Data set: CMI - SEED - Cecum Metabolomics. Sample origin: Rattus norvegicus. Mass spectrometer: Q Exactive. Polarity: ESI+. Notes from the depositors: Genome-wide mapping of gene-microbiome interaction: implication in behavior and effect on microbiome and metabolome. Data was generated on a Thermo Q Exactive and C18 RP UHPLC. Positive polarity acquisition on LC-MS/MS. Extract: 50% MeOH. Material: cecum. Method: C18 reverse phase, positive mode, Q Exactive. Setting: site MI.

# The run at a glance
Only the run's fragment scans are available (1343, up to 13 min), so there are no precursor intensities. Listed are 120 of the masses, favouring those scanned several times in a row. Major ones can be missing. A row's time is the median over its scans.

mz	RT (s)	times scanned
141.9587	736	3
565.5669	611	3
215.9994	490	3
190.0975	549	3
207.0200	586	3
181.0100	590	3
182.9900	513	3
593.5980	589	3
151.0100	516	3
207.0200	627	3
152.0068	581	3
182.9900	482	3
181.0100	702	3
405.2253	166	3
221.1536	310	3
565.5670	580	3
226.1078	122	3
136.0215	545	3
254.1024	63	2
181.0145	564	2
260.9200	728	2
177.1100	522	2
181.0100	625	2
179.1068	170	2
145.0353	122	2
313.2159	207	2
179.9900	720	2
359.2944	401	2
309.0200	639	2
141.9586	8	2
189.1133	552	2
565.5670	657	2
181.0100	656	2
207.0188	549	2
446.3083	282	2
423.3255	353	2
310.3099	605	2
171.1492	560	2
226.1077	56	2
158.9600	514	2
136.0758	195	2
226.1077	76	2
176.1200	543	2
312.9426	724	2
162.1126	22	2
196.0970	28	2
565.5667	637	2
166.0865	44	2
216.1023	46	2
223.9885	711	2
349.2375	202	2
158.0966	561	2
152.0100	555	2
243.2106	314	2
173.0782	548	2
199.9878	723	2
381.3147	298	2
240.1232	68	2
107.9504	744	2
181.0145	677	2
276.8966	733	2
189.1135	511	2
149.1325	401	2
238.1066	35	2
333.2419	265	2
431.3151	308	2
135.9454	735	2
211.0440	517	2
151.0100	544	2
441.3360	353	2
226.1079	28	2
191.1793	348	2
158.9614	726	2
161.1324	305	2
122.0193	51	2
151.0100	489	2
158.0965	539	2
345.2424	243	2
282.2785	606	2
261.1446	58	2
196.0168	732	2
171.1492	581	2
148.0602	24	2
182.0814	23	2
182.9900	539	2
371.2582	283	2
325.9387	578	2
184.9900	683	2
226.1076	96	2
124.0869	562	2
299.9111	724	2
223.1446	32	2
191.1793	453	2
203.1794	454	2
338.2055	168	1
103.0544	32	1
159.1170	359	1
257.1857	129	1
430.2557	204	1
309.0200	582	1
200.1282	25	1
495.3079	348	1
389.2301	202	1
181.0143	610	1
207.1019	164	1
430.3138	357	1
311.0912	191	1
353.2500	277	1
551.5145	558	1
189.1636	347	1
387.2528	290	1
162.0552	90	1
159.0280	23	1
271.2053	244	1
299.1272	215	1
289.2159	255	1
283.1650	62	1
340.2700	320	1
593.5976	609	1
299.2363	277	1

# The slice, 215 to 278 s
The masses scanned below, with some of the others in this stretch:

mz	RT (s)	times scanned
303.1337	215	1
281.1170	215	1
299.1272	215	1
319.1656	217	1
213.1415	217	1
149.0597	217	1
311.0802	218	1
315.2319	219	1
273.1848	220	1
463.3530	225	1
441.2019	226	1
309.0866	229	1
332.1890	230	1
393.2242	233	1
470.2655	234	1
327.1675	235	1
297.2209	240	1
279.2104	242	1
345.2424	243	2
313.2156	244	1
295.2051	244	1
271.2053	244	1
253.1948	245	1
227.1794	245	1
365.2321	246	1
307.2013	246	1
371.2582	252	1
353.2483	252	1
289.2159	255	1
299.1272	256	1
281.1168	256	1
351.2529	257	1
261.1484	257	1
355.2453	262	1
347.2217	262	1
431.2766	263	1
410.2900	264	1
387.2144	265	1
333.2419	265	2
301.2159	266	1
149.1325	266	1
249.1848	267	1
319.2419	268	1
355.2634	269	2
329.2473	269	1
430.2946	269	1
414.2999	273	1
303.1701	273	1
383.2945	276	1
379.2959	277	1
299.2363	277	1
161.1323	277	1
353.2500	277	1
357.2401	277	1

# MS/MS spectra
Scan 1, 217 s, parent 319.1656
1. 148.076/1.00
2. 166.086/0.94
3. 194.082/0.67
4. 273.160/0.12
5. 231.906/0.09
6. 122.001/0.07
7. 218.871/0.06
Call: Ion C17H23N2O4+, likely [M+H]+ of C17H22N2O4; structure open.
Assigned peaks: 148.076 = C9H10NO+ (loss of C8H13NO3); 166.086 = C9H12NO2+ (loss of C8H11NO2); 194.082 = C10H12NO3+ (loss of C7H11NO); 273.160 = C16H21N2O2+ (loss of CH2O2)

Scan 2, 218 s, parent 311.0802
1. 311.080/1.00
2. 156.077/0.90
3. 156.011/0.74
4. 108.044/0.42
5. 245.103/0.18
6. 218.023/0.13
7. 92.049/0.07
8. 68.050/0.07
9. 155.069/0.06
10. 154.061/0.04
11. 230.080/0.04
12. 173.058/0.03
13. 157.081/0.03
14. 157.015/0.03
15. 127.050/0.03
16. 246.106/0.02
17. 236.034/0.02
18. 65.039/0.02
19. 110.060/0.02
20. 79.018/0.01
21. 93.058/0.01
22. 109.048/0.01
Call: Putatively Sulfadimethoxine (C12H14N4O4S, [M+H]+): c1(N)ccc(S(=O)(=O)Nc2cc(OC)nc(OC)n2)cc1 Could also be Sulfadoxine (COc1ncnc(NS(=O)(=O)c2ccc(N)cc2)c1OC). (Benzene and substituted derivatives).
Assigned peaks: 65.039 = C5H5+; 92.049 = C6H6N+; 108.044 = C6H6NO+; 110.060 = C6H8NO+; 127.050 = C5H7N2O2+ (loss of C7H8N2O2S); 154.061 = C6H8N3O2+ (loss of C6H7NO2S); 156.011 = C6H6NO2S+ (loss of C6H9N3O2); 156.077 = C6H10N3O2+ (loss of C6H5NO2S); 218.023 = C6H8N3O4S+ (loss of C6H7N); 245.103 = C12H13N4O2+ (loss of H2O2S); 311.080 = C12H15N4O4S+ precursor

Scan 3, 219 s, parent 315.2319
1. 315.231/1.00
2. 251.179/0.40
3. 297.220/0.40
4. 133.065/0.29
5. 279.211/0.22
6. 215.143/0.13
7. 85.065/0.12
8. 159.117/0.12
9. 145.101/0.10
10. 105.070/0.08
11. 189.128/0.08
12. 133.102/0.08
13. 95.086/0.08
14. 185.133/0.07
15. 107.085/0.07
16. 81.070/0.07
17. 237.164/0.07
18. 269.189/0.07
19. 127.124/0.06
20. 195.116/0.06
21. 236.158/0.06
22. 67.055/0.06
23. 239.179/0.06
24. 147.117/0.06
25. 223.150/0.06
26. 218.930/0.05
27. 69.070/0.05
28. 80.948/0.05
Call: Composition C21H31O2+; not identified further. Likely class: Steroids and steroid derivatives.
Assigned peaks: 67.055 = C5H7+; 69.070 = C5H9+; 81.070 = C6H9+; 85.065 = C5H9O+; 95.086 = C7H11+; 105.070 = C8H9+; 107.085 = C8H11+; 133.065 = C9H9O+ (loss of C12H22O); 133.102 = C10H13+ (loss of C11H18O2); 145.101 = C11H13+ (loss of C10H18O2); 147.117 = C11H15+ (loss of C10H16O2); 159.117 = C12H15+ (loss of C9H16O2); 185.133 = C14H17+ (loss of C7H14O2); 189.128 = C13H17O+ (loss of C8H14O); 215.143 = C15H19O+ (loss of C6H12O); 237.164 = C18H21+; 239.179 = C18H23+ (loss of C3H8O2); 251.179 = C19H23+; 269.189 = C19H25O+ (loss of C2H6O); 279.211 = C21H27+ (loss of 2 H2O); 315.231 = C21H31O2+ precursor
Ranked candidates: 7-Dehydropregnenolone, CC(=O)C1CCC2C3=CC=C4CC(O)CCC4(C)C3CCC12C as [M+H]+: 0.23; Alfaxalone, CC(=O)C1CCC2C3CCC4CC(O)CCC4(C)C3C(=O)CC12C as [M+H-H2O]+: 0.14; 7alpha-hydroxypregnenolone, CC(=O)C1CCC2C3C(O)C=C4CC(O)CCC4(C)C3CCC12C as [M+H-H2O]+: 0.03; other: 0.60

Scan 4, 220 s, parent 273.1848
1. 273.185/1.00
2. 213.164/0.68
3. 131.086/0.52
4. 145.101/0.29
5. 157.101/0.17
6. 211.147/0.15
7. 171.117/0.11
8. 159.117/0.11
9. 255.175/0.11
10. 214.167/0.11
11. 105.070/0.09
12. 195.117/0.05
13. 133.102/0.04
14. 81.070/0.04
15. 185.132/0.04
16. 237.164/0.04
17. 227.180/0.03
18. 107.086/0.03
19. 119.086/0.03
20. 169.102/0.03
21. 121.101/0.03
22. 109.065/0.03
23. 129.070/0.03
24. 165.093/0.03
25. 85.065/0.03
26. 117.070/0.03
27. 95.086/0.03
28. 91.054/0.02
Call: Composition C18H25O2+; not identified further.
Assigned peaks: 81.070 = C6H9+ (loss of C12H16O2); 105.070 = C8H9+ (loss of C10H16O2); 107.086 = C8H11+ (loss of C10H14O2); 109.065 = C7H9O+ (loss of C11H16O); 119.086 = C9H11+ (loss of C9H14O2); 121.101 = C9H13+ (loss of C9H12O2); 129.070 = C10H9+ (loss of C8H16O2); 131.086 = C10H11+ (loss of C8H14O2); 133.102 = C10H13+ (loss of C8H12O2); 145.101 = C11H13+ (loss of C7H12O2); 157.101 = C12H13+ (loss of C6H12O2); 159.117 = C12H15+ (loss of C6H10O2); 169.102 = C13H13+ (loss of C5H12O2); 171.117 = C13H15+ (loss of C5H10O2); 185.132 = C14H17+ (loss of C4H8O2); 195.117 = C15H15+; 211.147 = C16H19+ (loss of C2H6O2); 213.164 = C16H21+ (loss of C2H4O2); 227.180 = C17H23+ (loss of CH2O2); 237.164 = C18H21+ (loss of 2 H2O); 255.175 = C18H23O+ (loss of H2O); 273.185 = C18H25O2+ precursor
Ranked candidates for C18H24O2 [M+H]+: CC1(CC(=O)O)CCCC2(C)c3ccccc3CCC12 (in silico): 0.09; COC(=O)C1(C)CCCC2(C)c3ccccc3CCC12: 0.04; Cc1ccc2c(c1)C1(C)CCCC(C)(C(=O)O)C1CC2: 0.03; other: 0.84

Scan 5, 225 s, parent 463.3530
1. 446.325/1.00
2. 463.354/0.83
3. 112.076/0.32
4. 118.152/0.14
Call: Composition C27H47N2O4+; not identified further. Likely class: Steroids and steroid derivatives.
Assigned peaks: 112.076 = C6H10NO+; 446.325 = C27H44NO4+ (loss of NH3); 463.354 = C27H47N2O4+ precursor

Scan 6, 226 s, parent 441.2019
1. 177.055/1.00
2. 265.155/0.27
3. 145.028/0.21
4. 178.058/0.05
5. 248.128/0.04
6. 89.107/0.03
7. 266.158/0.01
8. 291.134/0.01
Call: Diferuloyl putrescine, C24H28N2O6, [M+H]+, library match (level 2). SMILES COc1cc(C=CC(=O)NCCCCNC(=O)C=Cc2ccc(O)c(OC)c2)ccc1O. (Benzenoids > Phenols).
Assigned peaks: 145.028 = C9H5O2+; 177.055 = C10H9O3+ feruloyl acylium; 248.128 = C14H18NO3+ (piece *CCCCNC(=O)C=Cc1ccc(O)c(OC)c1); 265.155 = C14H21N2O3+ (piece *NCCCCNC(=O)C=Cc1ccc(O)c(OC)c1); 291.134 = C15H19N2O4+ (piece *C(=O)NCCCCNC(=O)C=Cc1ccc(O)c(OC)c1)

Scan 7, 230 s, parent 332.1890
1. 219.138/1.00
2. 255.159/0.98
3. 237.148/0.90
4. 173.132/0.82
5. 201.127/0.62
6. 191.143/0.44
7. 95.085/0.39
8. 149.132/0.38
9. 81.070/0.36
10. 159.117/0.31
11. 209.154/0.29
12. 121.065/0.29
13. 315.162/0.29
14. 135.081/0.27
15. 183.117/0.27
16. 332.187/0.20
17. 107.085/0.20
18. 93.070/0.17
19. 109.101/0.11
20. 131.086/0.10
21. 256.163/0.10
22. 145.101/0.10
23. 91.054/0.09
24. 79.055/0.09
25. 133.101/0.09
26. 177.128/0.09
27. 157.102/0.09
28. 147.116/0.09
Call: Composition C16H30NO4S+; not identified further.
Assigned peaks: 79.055 = C6H7+; 81.070 = C6H9+; 91.054 = C7H7+; 93.070 = C7H9+; 95.085 = C7H11+; 107.085 = C8H11+; 109.101 = C8H13+; 121.065 = C8H9O+; 131.086 = C10H11+; 133.101 = C10H13+; 135.081 = C9H11O+; 145.101 = C11H13+; 147.116 = C11H15+; 149.132 = C11H17+ (loss of C5H13NO4S); 157.102 = C12H13+; 159.117 = C12H15+; 173.132 = C13H17+; 177.128 = C12H17O+; 183.117 = C14H15+; 191.143 = C13H19O+; 201.127 = C14H17O+; 209.154 = C13H21O2+ (loss of C3H9NO2S); 219.138 = C14H19O2+; 237.148 = C14H21O3+; 255.159 = C14H23O4+ (loss of C2H7NS); 315.162 = C16H27O4S+ (loss of NH3); 332.187 = C16H30NO4S+ precursor

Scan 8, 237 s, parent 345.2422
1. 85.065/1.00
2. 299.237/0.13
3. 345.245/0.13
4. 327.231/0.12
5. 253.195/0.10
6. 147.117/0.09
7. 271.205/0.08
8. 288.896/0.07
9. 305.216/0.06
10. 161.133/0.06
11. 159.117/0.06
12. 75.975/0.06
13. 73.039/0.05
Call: Composition C22H33O3+; not identified further.
Assigned peaks: 85.065 = C5H9O+; 147.117 = C11H15+ (loss of C11H18O3); 159.117 = C12H15+ (loss of C10H18O3); 161.133 = C12H17+ (loss of C10H16O3); 253.195 = C19H25+ (loss of C3H8O3); 271.205 = C19H27O+ (loss of C3H6O2); 299.237 = C21H31O+ (loss of CH2O2); 327.231 = C22H31O2+ (loss of H2O); 345.245 = C22H33O3+ precursor

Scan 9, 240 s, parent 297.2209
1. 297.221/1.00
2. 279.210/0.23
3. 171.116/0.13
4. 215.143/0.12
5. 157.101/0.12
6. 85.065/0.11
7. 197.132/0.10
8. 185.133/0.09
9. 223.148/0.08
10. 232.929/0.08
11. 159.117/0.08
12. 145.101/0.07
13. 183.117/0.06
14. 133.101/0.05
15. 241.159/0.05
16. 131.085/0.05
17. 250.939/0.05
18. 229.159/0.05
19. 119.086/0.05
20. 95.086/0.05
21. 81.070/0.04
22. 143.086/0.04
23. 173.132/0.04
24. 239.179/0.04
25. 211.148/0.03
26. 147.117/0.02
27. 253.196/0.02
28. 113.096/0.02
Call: Composition C21H29O+; not identified further.
Assigned peaks: 81.070 = C6H9+; 85.065 = C5H9O+; 95.086 = C7H11+; 113.096 = C7H13O+ (loss of C14H16); 119.086 = C9H11+ (loss of C12H18O); 131.085 = C10H11+ (loss of C11H18O); 133.101 = C10H13+ (loss of C11H16O); 143.086 = C11H11+ (loss of C10H18O); 145.101 = C11H13+ (loss of C10H16O); 147.117 = C11H15+ (loss of C10H14O); 157.101 = C12H13+ (loss of C9H16O); 159.117 = C12H15+ (loss of C9H14O); 171.116 = C13H15+ (loss of C8H14O); 173.132 = C13H17+ (loss of C8H12O); 183.117 = C14H15+ (loss of C7H14O); 185.133 = C14H17+ (loss of C7H12O); 197.132 = C15H17+ (loss of C6H12O); 211.148 = C16H19+ (loss of C5H10O); 215.143 = C15H19O+ (loss of C6H10); 223.148 = C17H19+ (loss of C4H10O); 229.159 = C16H21O+ (loss of C5H8); 239.179 = C18H23+ (loss of C3H6O); 241.159 = C17H21O+ (loss of C4H8); 253.196 = C19H25+ (loss of C2H4O); 279.210 = C21H27+ (loss of H2O); 297.221 = C21H29O+ precursor

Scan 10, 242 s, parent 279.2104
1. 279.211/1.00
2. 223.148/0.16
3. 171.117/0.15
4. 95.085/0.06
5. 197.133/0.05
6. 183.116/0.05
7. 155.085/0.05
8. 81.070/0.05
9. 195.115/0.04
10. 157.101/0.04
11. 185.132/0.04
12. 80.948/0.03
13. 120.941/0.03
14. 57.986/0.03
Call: Ion formula probably C21H27+.
Assigned peaks: 81.070 = C6H9+ (loss of C15H18); 95.085 = C7H11+ (loss of C14H16); 155.085 = C12H11+ (loss of C9H16); 157.101 = C12H13+ (loss of C9H14); 171.117 = C13H15+ (loss of C8H12); 183.116 = C14H15+ (loss of C7H12); 185.132 = C14H17+ (loss of C7H10); 197.133 = C15H17+ (loss of C6H10); 223.148 = C17H19+ (loss of C4H8); 279.211 = C21H27+ precursor

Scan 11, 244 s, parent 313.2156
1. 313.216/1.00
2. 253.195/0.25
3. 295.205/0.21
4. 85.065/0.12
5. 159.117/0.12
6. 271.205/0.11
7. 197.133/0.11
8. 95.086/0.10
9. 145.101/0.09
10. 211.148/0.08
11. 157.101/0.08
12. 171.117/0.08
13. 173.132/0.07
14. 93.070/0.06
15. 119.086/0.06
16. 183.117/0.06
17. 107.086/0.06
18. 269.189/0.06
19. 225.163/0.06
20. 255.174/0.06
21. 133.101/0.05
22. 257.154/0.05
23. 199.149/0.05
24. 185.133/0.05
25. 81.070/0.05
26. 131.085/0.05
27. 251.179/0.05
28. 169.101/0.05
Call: Composition C21H29O2+; not identified further.
Assigned peaks: 81.070 = C6H9+; 85.065 = C5H9O+; 93.070 = C7H9+; 95.086 = C7H11+; 107.086 = C8H11+; 119.086 = C9H11+ (loss of C12H18O2); 131.085 = C10H11+ (loss of C11H18O2); 133.101 = C10H13+ (loss of C11H16O2); 145.101 = C11H13+ (loss of C10H16O2); 157.101 = C12H13+ (loss of C9H16O2); 159.117 = C12H15+ (loss of C9H14O2); 169.101 = C13H13+ (loss of C8H16O2); 171.117 = C13H15+ (loss of C8H14O2); 173.132 = C13H17+ (loss of C8H12O2); 183.117 = C14H15+ (loss of C7H14O2); 185.133 = C14H17+ (loss of C7H12O2); 197.133 = C15H17+ (loss of C6H12O2); 199.149 = C15H19+ (loss of C6H10O2); 211.148 = C16H19+ (loss of C5H10O2); 225.163 = C17H21+ (loss of C4H8O2); 251.179 = C19H23+ (loss of C2H6O2); 253.195 = C19H25+ (loss of C2H4O2); 255.174 = C18H23O+ (loss of C3H6O); 257.154 = C17H21O2+ (loss of C4H8); 269.189 = C19H25O+ (loss of C2H4O); 271.205 = C19H27O+ (loss of C2H2O); 295.205 = C21H27O+ (loss of H2O); 313.216 = C21H29O2+ precursor
Ranked candidates: dydrogesterone, CC(=O)C1CCC2C3C=CC4=CC(=O)CCC4(C)C3CCC12C as [M+H]+: 0.10; 11alpha,12alpha-Epoxy-5beta-pregnane-3,20-dione, CC(=O)C1CCC2C3CCC4CC(=O)CCC4(C)C3C3OC3C12C as [M+H-H2O]+: 0.07; CC(=O)C1CCC2C3=CCC4CC(=O)CCC4(C)C3CC(O)C12C as [M+H-H2O]+ (in silico): 0.03; other: 0.80

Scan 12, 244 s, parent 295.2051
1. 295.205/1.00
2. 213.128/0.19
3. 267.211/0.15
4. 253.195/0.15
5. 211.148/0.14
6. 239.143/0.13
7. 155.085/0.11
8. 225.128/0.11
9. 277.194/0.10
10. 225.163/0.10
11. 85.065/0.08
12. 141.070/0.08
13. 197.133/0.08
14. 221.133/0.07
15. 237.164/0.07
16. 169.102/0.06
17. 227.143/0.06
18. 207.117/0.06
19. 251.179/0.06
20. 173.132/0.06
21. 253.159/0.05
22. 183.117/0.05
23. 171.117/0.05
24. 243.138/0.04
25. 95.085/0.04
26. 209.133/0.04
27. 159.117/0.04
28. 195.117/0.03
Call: Composition C21H27O+; not identified further.
Assigned peaks: 85.065 = C5H9O+; 95.085 = C7H11+; 141.070 = C11H9+ (loss of C10H18O); 155.085 = C12H11+ (loss of C9H16O); 159.117 = C12H15+ (loss of C9H12O); 169.102 = C13H13+ (loss of C8H14O); 171.117 = C13H15+ (loss of C8H12O); 173.132 = C13H17+ (loss of C8H10O); 183.117 = C14H15+ (loss of C7H12O); 195.117 = C15H15+ (loss of C6H12O); 197.133 = C15H17+ (loss of C6H10O); 207.117 = C16H15+ (loss of C5H12O); 209.133 = C16H17+ (loss of C5H10O); 211.148 = C16H19+ (loss of C5H8O); 213.128 = C15H17O+ (loss of C6H10); 221.133 = C17H17+ (loss of C4H10O); 225.128 = C16H17O+ (loss of C5H10); 225.163 = C17H21+ (loss of C4H6O); 227.143 = C16H19O+ (loss of C5H8); 237.164 = C18H21+ (loss of C3H6O); 239.143 = C17H19O+ (loss of C4H8); 251.179 = C19H23+ (loss of C2H4O); 253.159 = C18H21O+ (loss of C3H6); 253.195 = C19H25+ (loss of C2H2O); 267.211 = C20H27+ (loss of CO); 277.194 = C21H25+ (loss of H2O); 295.205 = C21H27O+ precursor

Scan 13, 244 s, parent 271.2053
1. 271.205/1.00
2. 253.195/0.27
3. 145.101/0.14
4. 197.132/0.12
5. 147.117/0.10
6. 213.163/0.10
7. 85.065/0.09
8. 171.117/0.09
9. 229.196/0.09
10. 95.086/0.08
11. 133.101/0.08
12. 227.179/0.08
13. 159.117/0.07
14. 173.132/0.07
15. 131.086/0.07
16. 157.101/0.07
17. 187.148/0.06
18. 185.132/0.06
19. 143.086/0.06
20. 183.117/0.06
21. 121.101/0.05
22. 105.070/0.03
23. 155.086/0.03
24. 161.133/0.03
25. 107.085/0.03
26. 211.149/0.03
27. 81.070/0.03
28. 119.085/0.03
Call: Composition C19H27O+; not identified further. Likely class: Steroids and steroid derivatives.
Assigned peaks: 81.070 = C6H9+ (loss of C13H18O); 85.065 = C5H9O+ (loss of C14H18); 95.086 = C7H11+ (loss of C12H16O); 105.070 = C8H9+ (loss of C11H18O); 107.085 = C8H11+ (loss of C11H16O); 119.085 = C9H11+ (loss of C10H16O); 121.101 = C9H13+ (loss of C10H14O); 131.086 = C10H11+ (loss of C9H16O); 133.101 = C10H13+ (loss of C9H14O); 143.086 = C11H11+ (loss of C8H16O); 145.101 = C11H13+ (loss of C8H14O); 147.117 = C11H15+ (loss of C8H12O); 155.086 = C12H11+ (loss of C7H16O); 157.101 = C12H13+ (loss of C7H14O); 159.117 = C12H15+ (loss of C7H12O); 161.133 = C12H17+ (loss of C7H10O); 171.117 = C13H15+ (loss of C6H12O); 173.132 = C13H17+ (loss of C6H10O); 183.117 = C14H15+ (loss of C5H12O); 185.132 = C14H17+ (loss of C5H10O); 187.148 = C14H19+ (loss of C5H8O); 197.132 = C15H17+ (loss of C4H10O); 211.149 = C16H19+ (loss of C3H8O); 213.163 = C16H21+ (loss of C3H6O); 227.179 = C17H23+ (loss of C2H4O); 229.196 = C17H25+ (loss of C2H2O); 253.195 = C19H25+ (loss of H2O); 271.205 = C19H27O+ precursor

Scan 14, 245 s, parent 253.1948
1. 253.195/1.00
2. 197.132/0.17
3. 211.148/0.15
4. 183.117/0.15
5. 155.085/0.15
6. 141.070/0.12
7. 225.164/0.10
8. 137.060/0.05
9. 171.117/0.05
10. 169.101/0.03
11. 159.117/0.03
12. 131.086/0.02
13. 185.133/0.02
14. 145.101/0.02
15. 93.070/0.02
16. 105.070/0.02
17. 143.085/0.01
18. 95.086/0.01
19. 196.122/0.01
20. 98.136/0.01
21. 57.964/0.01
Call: Composition C19H25+; not identified further.
Assigned peaks: 93.070 = C7H9+ (loss of C12H16); 95.086 = C7H11+ (loss of C12H14); 105.070 = C8H9+ (loss of C11H16); 131.086 = C10H11+ (loss of C9H14); 141.070 = C11H9+ (loss of C8H16); 143.085 = C11H11+ (loss of C8H14); 145.101 = C11H13+ (loss of C8H12); 155.085 = C12H11+ (loss of C7H14); 159.117 = C12H15+ (loss of C7H10); 169.101 = C13H13+ (loss of C6H12); 171.117 = C13H15+ (loss of C6H10); 183.117 = C14H15+ (loss of C5H10); 185.133 = C14H17+ (loss of C5H8); 197.132 = C15H17+ (loss of C4H8); 211.148 = C16H19+ (loss of C3H6); 225.164 = C17H21+ (loss of C2H4); 253.195 = C19H25+ precursor

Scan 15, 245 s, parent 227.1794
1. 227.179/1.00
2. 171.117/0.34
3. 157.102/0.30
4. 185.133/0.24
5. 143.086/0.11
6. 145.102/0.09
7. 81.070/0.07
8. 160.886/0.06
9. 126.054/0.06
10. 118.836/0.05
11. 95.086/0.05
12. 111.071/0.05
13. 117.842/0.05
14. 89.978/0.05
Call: Composition C17H23+; not identified further.
Assigned peaks: 81.070 = C6H9+ (loss of C11H14); 95.086 = C7H11+ (loss of C10H12); 143.086 = C11H11+ (loss of C6H12); 145.102 = C11H13+ (loss of C6H10); 157.102 = C12H13+ (loss of C5H10); 171.117 = C13H15+ (loss of C4H8); 185.133 = C14H17+ (loss of C3H6); 227.179 = C17H23+ precursor
Ranked candidates for C17H24O [M+H-H2O]+: 1,1,4a,6-tetramethyl-3,4,9,9a-tetrahydro-2H-fluoren-9-ol, Cc1ccc2c(c1)C1(C)CCCC(C)(C)C1C2O: 0.21; 1,4a,7-trimethyl-2,3,4,9,10,10a-hexahydrophenanthren-1-ol, Cc1ccc2c(c1)CCC1C(C)(O)CCCC21C: 0.04; 1,4a,6-trimethyl-2,3,4,9,10,10a-hexahydrophenanthren-1-ol, Cc1ccc2c(c1)C1(C)CCCC(C)(O)C1CC2: 0.04; Cc1ccc2c(c1)CCC(C)(O)CCC1(C)CC21: 0.03; 1,1,4a,9-tetramethyl-2,3,4,9a-tetrahydrofluoren-9-ol, CC1(C)CCCC2(C)c3ccccc3C(C)(O)C12: 0.03; other: 0.65

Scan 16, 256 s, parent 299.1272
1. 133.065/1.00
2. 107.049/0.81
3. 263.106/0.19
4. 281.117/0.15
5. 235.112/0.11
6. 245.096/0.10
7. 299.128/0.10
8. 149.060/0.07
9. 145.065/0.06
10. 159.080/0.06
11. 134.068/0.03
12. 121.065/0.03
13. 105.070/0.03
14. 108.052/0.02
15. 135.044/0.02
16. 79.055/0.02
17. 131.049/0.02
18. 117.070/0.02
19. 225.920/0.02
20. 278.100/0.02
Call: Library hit: Enterolactone; C18H18O4; [M+H]+; O=C1OCC(Cc2cccc(O)c2)C1Cc1cccc(O)c1. Class: Furanoid lignans.
Assigned peaks: 79.055 = C6H7+; 105.070 = C8H9+ (loss of C10H10O4); 107.049 = C7H7O+ (piece *Cc1cccc(O)c1); 121.065 = C8H9O+ (loss of C10H10O3); 131.049 = C9H7O+ (loss of C9H12O3); 133.065 = C9H9O+ (loss of C9H10O3); 135.044 = C8H7O2+ (loss of C10H12O2); 145.065 = C10H9O+ (loss of C8H10O3); 149.060 = C9H9O2+ (loss of C9H10O2); 159.080 = C11H11O+ (loss of C7H8O3); 235.112 = C17H15O+ (loss of CH2O2 + H2O); 245.096 = C18H13O+ (loss of 3 H2O); 263.106 = C18H15O2+ (loss of 2 H2O); 281.117 = C18H17O3+ (loss of H2O); 299.128 = C18H19O4+ precursor

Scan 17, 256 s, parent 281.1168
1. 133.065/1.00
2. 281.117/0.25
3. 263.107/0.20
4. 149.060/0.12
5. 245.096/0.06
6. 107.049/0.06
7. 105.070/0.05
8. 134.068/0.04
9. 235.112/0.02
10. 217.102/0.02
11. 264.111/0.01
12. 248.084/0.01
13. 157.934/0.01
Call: Comes out with scan 16, and the two masses fit one molecule, C18H18O4, as [M+H]+ there and [M+H-H2O]+ here. So this ion is probably C18H17O3+.
Assigned peaks: 105.070 = C8H9+ (loss of C10H8O3); 107.049 = C7H7O+ (loss of C11H10O2); 133.065 = C9H9O+ (loss of C9H8O2); 149.060 = C9H9O2+ (loss of C9H8O); 245.096 = C18H13O+ (loss of 2 H2O); 263.107 = C18H15O2+ (loss of H2O); 281.117 = C18H17O3+ precursor

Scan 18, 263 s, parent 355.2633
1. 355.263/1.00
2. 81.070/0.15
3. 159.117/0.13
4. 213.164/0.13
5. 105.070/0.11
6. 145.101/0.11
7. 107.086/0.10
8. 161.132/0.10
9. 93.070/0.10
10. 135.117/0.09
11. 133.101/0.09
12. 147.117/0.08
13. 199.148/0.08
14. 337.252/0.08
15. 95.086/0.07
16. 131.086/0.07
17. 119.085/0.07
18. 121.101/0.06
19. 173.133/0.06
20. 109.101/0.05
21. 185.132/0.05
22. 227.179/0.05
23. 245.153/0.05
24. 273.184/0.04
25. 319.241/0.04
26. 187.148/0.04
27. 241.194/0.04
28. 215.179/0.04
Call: Composition C24H35O2+; not identified further. Likely class: Steroids and steroid derivatives.
Assigned peaks: 81.070 = C6H9+; 93.070 = C7H9+; 95.086 = C7H11+; 105.070 = C8H9+; 107.086 = C8H11+; 109.101 = C8H13+; 119.085 = C9H11+; 121.101 = C9H13+; 131.086 = C10H11+; 133.101 = C10H13+; 135.117 = C10H15+; 145.101 = C11H13+; 147.117 = C11H15+; 159.117 = C12H15+ (loss of C12H20O2); 161.132 = C12H17+ (loss of C12H18O2); 173.133 = C13H17+ (loss of C11H18O2); 185.132 = C14H17+ (loss of C10H18O2); 187.148 = C14H19+ (loss of C10H16O2); 199.148 = C15H19+ (loss of C9H16O2); 213.164 = C16H21+ (loss of C8H14O2); 215.179 = C16H23+ (loss of C8H12O2); 227.179 = C17H23+ (loss of C7H12O2); 241.194 = C18H25+ (loss of C6H10O2); 245.153 = C16H21O2+ (loss of C8H14); 273.184 = C18H25O2+ (loss of C6H10); 319.241 = C24H31+ (loss of 2 H2O); 337.252 = C24H33O+ (loss of H2O); 355.263 = C24H35O2+ precursor

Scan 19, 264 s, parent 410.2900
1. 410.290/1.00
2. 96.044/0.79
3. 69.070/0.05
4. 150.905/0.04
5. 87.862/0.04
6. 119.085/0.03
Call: Composition C23H40NO5+; not identified further.
Assigned peaks: 69.070 = C5H9+; 96.044 = C5H6NO+; 119.085 = C9H11+; 410.290 = C23H40NO5+ precursor

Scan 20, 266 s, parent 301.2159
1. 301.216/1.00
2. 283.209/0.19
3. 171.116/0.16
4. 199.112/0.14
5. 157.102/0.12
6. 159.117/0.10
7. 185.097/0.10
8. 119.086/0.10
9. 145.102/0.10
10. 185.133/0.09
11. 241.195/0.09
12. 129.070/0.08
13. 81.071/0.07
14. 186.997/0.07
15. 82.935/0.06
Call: Ion formula probably C20H29O2+.
Assigned peaks: 81.071 = C6H9+; 119.086 = C9H11+ (loss of C11H18O2); 129.070 = C10H9+ (loss of C10H20O2); 145.102 = C11H13+ (loss of C9H16O2); 157.102 = C12H13+ (loss of C8H16O2); 159.117 = C12H15+ (loss of C8H14O2); 171.116 = C13H15+ (loss of C7H14O2); 185.133 = C14H17+ (loss of C6H12O2); 199.112 = C14H15O+ (loss of C6H14O); 241.195 = C18H25+ (loss of C2H4O2); 301.216 = C20H29O2+ precursor
Ranked candidates for C20H28O2 [M+H]+: CC1(C)CCCC2(C)C1CCC13CC4OC=CC41C(=O)CC23: 0.13; other: 0.87

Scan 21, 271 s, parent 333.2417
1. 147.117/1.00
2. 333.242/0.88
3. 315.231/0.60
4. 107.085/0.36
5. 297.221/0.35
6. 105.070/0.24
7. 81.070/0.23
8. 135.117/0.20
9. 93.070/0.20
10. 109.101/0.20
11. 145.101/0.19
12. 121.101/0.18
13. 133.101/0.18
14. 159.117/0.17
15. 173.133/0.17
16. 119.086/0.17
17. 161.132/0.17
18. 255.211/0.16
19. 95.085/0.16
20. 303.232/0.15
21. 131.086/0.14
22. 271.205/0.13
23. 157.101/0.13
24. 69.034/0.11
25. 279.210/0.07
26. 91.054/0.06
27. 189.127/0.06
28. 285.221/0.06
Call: Ion C21H33O3+, likely [M+H]+ of C21H32O3; structure open. Likely class: Steroids and steroid derivatives.
Assigned peaks: 69.034 = C4H5O+; 81.070 = C6H9+; 91.054 = C7H7+; 93.070 = C7H9+; 95.085 = C7H11+; 105.070 = C8H9+; 107.085 = C8H11+; 109.101 = C8H13+; 119.086 = C9H11+; 121.101 = C9H13+; 131.086 = C10H11+; 133.101 = C10H13+; 135.117 = C10H15+ (loss of C11H18O3); 145.101 = C11H13+ (loss of C10H20O3); 147.117 = C11H15+ (loss of C10H18O3); 157.101 = C12H13+ (loss of C9H20O3); 159.117 = C12H15+ (loss of C9H18O3); 161.132 = C12H17+ (loss of C9H16O3); 173.133 = C13H17+ (loss of C8H16O3); 189.127 = C13H17O+ (loss of C8H16O2); 255.211 = C19H27+ (loss of C2H6O3); 271.205 = C19H27O+ (loss of C2H6O2); 279.210 = C21H27+ (loss of 3 H2O); 285.221 = C20H29O+ (loss of CH4O2); 297.221 = C21H29O+ (loss of 2 H2O); 303.232 = C20H31O2+ (loss of CH2O); 315.231 = C21H31O2+ (loss of H2O); 333.242 = C21H33O3+ precursor

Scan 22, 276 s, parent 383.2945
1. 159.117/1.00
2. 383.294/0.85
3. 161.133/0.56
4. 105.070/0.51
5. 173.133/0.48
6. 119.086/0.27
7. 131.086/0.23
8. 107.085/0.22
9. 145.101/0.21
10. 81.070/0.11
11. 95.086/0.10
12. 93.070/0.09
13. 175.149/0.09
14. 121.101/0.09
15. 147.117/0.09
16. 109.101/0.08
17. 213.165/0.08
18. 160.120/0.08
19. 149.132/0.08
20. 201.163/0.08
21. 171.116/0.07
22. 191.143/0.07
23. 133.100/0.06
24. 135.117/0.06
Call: Composition C26H39O2+; not identified further. Likely class: Steroids and steroid derivatives.
Assigned peaks: 81.070 = C6H9+; 93.070 = C7H9+; 95.086 = C7H11+; 105.070 = C8H9+; 107.085 = C8H11+; 109.101 = C8H13+; 119.086 = C9H11+; 121.101 = C9H13+; 131.086 = C10H11+; 133.100 = C10H13+; 135.117 = C10H15+; 145.101 = C11H13+; 147.117 = C11H15+; 149.132 = C11H17+; 159.117 = C12H15+; 161.133 = C12H17+; 171.116 = C13H15+; 173.133 = C13H17+; 175.149 = C13H19+; 191.143 = C13H19O+ (loss of C13H20O); 201.163 = C15H21+ (loss of C11H18O2); 213.165 = C16H21+ (loss of C10H18O2); 383.294 = C26H39O2+ precursor

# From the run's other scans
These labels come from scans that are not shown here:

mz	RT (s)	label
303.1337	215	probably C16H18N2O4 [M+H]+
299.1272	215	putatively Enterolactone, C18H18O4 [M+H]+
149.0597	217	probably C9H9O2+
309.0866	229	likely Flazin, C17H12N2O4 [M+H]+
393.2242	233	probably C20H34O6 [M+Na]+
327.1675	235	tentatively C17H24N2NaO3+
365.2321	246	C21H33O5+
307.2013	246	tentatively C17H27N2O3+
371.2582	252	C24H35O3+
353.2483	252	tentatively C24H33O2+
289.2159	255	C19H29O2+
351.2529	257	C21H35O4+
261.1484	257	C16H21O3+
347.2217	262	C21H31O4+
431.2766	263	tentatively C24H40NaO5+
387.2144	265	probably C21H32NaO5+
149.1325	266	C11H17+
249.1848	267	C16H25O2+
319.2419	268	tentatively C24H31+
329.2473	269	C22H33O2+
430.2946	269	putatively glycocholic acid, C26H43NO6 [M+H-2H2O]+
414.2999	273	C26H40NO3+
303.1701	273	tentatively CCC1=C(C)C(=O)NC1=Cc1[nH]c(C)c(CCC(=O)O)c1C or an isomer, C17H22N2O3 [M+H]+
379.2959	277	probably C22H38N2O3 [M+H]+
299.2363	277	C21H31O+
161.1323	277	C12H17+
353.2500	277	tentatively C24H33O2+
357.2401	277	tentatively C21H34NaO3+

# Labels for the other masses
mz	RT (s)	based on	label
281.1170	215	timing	probably [M+H-H2O]+ of the molecule that gives 299.1272 (putatively Enterolactone)
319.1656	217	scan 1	probably C17H22N2O4 [M+H]+
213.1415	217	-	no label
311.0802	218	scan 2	putatively Sulfadimethoxine or an isomer, C12H14N4O4S [M+H]+, often an added standard
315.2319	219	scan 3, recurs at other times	C21H31O2+ (perhaps background, or a peak's tail)
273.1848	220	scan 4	C18H25O2+
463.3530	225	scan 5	C27H47N2O4+
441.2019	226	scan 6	putatively Diferuloyl putrescine, C24H28N2O6 [M+H]+
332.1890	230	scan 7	C16H30NO4S+
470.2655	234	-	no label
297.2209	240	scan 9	C21H29O+
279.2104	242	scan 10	tentatively C21H27+
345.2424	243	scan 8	C22H33O3+
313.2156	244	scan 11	C21H29O2+
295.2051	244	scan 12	C21H27O+
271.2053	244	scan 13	C19H27O+
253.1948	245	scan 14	C19H25+
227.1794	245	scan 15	C17H23+
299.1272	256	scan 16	putatively Enterolactone, C18H18O4 [M+H]+
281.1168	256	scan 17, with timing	probably [M+H-H2O]+ of the molecule that gives 299.1272 (putatively Enterolactone)
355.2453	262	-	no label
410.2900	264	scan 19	C23H40NO5+
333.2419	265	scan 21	probably C21H32O3 [M+H]+
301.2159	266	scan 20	tentatively C20H29O2+
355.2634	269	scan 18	C24H35O2+
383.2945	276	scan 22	C26H39O2+

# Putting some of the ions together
- At 215 s, 2 masses probably come from one molecule, putatively Enterolactone (C18H18O4): 299.1272 [M+H]+ and 281.1170 [M+H-H2O]+.
- At 256 s, 2 masses probably come from one molecule, putatively Enterolactone (C18H18O4): 299.1272 [M+H]+ and 281.1168 [M+H-H2O]+.